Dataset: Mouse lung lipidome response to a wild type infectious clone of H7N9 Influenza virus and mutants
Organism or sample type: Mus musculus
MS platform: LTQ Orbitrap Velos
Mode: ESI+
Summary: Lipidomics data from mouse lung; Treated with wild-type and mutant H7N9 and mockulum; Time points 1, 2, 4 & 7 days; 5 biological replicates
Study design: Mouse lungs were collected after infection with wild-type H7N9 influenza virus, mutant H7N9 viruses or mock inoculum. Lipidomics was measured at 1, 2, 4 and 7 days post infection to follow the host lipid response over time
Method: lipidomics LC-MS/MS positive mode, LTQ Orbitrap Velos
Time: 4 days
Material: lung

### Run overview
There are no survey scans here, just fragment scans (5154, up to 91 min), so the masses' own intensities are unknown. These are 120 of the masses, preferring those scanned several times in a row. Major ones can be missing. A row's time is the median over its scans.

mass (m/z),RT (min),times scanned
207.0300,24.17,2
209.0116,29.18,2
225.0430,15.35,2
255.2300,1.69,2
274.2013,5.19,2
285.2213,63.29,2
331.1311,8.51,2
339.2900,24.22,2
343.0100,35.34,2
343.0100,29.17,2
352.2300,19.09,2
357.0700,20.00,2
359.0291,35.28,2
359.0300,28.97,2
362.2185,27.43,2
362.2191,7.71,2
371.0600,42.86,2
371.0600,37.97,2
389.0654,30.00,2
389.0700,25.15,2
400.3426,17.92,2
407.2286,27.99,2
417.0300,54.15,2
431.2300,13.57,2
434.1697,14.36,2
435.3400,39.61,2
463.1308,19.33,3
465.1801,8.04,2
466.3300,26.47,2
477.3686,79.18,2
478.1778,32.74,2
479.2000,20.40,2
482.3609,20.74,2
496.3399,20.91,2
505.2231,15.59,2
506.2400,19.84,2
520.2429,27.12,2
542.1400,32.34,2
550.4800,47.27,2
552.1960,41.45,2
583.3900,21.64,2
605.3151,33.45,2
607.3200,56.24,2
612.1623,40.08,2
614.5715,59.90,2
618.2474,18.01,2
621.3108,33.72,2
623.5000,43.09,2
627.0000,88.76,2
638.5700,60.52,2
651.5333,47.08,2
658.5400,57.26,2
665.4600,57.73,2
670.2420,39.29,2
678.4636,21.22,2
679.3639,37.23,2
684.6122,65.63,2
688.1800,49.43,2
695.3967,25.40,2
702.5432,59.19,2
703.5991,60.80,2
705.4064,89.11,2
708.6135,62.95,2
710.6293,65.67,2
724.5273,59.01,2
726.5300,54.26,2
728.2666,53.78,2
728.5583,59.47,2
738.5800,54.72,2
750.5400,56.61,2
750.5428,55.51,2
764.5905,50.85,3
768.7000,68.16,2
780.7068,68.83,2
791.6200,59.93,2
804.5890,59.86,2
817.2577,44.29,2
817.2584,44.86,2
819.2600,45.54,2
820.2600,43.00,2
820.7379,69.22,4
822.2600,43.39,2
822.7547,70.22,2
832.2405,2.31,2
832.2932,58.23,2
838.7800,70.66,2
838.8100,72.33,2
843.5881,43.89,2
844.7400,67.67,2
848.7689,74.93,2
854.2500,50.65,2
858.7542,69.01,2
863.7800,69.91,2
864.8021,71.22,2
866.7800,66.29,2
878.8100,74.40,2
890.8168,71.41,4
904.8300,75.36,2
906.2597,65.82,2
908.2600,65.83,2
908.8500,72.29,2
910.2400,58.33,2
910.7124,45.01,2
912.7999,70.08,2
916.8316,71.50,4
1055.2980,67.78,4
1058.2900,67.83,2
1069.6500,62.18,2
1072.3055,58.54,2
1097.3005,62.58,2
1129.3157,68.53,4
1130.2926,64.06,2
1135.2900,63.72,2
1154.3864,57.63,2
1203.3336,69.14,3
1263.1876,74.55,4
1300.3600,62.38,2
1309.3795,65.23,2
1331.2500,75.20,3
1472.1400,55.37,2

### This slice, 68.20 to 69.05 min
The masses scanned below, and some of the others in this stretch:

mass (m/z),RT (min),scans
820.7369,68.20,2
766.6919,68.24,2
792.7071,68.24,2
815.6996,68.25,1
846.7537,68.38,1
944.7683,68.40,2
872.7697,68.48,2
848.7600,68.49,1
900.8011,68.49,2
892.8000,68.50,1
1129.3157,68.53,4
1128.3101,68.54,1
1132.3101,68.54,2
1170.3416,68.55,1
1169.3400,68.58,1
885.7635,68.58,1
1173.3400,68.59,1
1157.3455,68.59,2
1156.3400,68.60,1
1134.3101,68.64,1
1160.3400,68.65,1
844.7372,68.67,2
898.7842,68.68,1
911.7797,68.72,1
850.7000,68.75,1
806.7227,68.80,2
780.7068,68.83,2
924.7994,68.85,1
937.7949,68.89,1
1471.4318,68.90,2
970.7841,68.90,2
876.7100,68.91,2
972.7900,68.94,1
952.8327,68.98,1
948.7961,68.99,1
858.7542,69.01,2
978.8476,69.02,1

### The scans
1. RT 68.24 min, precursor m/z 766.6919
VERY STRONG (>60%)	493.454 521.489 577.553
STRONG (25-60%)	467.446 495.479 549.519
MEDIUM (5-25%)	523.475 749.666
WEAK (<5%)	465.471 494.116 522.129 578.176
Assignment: Composition C47H92NO6+; not identified further.

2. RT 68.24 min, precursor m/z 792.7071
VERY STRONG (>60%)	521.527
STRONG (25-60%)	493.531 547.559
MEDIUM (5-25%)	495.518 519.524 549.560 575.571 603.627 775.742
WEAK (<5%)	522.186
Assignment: Composition C49H94NO6+; not identified further. A better scan would help confirm this.

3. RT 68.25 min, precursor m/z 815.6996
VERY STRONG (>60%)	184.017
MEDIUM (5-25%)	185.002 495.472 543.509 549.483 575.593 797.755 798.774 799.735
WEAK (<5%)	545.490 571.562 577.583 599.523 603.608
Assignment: A weak lead: SM 42:1;O2, C47H96N2O6P, [M]+.
Peak formulas, by exact mass:
m/z 184.017 C7H7NO3P+

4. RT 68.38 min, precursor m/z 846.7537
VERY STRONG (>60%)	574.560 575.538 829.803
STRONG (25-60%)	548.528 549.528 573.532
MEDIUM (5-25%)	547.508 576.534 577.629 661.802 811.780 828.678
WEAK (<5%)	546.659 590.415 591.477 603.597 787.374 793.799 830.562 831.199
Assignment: Tentative composition C53H100NO6+.
Peak formulas, by exact mass:
m/z 547.508 C36H67O3+
m/z 574.560 C38H72NO2+
m/z 575.538 C38H71O3+
m/z 576.534 C37H70NO3+
m/z 577.629 C40H81O+

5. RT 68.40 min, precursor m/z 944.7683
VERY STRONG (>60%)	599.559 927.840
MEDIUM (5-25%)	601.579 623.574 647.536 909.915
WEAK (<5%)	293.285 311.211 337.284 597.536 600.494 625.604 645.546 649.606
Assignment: Likely formula C61H98O6 ([M+NH4]+, ion C61H102NO6+).
Peak formulas, by exact mass:
m/z 601.579 C37H77O5+
m/z 623.574 C43H75O2+

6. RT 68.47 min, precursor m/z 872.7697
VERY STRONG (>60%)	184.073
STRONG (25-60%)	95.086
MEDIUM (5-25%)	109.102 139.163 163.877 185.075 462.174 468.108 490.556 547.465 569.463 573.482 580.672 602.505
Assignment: Fragments with one fitting formula: 109.102 C8H13+, 95.086 C7H11+.

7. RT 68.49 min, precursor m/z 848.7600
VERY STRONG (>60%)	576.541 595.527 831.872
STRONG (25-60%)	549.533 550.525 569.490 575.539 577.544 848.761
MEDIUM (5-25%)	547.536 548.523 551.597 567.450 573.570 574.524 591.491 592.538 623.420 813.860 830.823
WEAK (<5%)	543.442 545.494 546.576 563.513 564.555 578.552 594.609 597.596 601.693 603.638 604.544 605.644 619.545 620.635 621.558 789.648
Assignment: Tentative composition C53H100NO6+. The selected precursor is its M+2 isotope peak.

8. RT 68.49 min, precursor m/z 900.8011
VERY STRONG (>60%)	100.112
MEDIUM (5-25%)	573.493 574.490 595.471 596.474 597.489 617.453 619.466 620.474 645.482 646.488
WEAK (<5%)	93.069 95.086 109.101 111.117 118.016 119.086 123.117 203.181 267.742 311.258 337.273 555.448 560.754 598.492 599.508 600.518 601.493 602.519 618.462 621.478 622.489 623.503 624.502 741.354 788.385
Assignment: Tentative composition C57H106NO6+.
Peak formulas, by exact mass:
m/z 109.101 C8H13+
m/z 337.273 C21H37O3+

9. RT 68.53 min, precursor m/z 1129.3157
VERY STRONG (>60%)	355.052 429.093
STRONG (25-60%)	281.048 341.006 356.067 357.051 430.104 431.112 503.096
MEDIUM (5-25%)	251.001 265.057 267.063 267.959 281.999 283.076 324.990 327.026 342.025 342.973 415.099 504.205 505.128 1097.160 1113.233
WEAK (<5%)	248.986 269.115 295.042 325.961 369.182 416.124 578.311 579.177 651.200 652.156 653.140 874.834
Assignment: Reads as siloxane background ion. A better scan would help confirm this.

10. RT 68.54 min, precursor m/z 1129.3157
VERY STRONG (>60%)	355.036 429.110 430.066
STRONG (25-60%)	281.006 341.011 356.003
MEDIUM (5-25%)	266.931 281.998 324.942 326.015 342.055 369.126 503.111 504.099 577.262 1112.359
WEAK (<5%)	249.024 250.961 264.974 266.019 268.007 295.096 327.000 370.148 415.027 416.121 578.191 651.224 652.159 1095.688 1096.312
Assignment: Reads as siloxane background ion. A better scan would help confirm this.

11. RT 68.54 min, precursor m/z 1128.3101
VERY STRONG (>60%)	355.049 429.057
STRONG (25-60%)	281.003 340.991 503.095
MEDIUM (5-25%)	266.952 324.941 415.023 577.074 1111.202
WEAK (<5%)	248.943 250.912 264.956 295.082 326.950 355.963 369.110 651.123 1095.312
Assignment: Reads as siloxane background ion. A better scan would help confirm this.

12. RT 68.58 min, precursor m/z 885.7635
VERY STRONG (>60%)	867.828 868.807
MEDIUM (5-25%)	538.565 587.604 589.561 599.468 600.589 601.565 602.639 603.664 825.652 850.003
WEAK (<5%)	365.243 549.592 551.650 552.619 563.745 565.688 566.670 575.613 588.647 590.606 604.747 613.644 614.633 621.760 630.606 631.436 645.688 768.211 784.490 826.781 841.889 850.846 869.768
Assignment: Tentative composition C55H101N2O6+. This ion alone may not settle the call. Much of the strong signal is not assigned to this ion.

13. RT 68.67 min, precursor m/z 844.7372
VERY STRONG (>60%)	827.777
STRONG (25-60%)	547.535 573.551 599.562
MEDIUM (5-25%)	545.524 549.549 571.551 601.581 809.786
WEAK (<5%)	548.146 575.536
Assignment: Tentative composition C53H98NO6+.
Peak formulas, by exact mass:
m/z 573.551 C38H71NO2+•
m/z 599.562 C37H75O5+

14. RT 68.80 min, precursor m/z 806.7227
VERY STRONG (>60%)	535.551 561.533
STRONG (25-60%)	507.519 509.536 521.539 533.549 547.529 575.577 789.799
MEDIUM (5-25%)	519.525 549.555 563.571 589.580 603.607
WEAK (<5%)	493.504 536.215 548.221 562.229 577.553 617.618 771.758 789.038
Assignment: Tentative composition C50H96NO6+. A better scan would help confirm this.

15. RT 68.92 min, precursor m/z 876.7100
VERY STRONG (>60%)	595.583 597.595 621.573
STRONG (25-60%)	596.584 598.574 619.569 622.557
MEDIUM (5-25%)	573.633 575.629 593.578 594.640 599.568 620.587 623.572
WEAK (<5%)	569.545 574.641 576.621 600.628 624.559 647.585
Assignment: Tentative composition C55H96NaO6+.

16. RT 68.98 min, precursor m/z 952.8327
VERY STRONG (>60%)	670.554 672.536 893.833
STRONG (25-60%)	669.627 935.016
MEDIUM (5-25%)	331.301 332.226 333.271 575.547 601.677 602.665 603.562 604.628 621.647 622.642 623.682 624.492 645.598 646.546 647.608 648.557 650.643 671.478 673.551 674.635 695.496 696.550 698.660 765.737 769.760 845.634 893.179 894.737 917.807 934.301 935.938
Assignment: Tentative composition C61H110NO6+.
Peak formulas, by exact mass:
m/z 331.301 C23H39O+
m/z 622.642 C45H82+•
m/z 645.598 C46H77O+
m/z 648.557 C40H74NO5+
m/z 650.643 C42H84NO3+
m/z 670.554 C43H74O5+•
m/z 672.536 C42H72O6+•
m/z 674.635 C48H82O+•
m/z 769.760 C56H97+
m/z 893.833 C60H109O4+

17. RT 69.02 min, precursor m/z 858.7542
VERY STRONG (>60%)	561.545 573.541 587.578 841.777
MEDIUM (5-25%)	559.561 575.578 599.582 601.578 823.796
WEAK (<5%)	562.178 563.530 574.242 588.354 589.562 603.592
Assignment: Tentative composition C54H100NO6+.

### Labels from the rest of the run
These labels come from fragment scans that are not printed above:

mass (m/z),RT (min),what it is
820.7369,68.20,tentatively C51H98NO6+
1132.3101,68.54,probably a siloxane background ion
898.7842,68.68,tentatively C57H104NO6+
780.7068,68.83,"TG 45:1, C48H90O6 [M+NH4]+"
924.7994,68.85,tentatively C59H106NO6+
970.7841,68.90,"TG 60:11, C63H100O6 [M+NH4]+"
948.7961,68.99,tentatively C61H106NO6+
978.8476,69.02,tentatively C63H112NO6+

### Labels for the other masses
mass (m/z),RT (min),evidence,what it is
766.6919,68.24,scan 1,probably C47H92NO6+
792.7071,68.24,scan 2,probably C49H94NO6+
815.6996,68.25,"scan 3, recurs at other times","tentatively SM 42:1;O2, C47H96N2O6P [M]+ (perhaps background, or a peak's tail)"
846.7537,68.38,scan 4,tentatively C53H100NO6+
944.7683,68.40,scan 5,probably C61H98O6 [M+NH4]+
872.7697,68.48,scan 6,no label
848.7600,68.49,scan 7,perhaps an isotope peak of C53H100NO6+
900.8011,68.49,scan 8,tentatively C57H106NO6+
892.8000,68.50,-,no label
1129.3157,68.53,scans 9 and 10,probably a siloxane background ion
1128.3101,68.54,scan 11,probably a siloxane background ion
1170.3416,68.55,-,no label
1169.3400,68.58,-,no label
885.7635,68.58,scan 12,tentatively C55H101N2O6+ (the spectrum may be mixed)
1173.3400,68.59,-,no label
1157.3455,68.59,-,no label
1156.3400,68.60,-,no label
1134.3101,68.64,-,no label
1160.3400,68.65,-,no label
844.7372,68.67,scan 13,tentatively C53H98NO6+
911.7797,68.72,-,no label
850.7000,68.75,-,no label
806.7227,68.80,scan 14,tentatively C50H96NO6+
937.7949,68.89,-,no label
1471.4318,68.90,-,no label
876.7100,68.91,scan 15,perhaps an isotope peak of C55H96NaO6+
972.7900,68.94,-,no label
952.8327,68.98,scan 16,tentatively C61H110NO6+
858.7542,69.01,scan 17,tentatively C54H100NO6+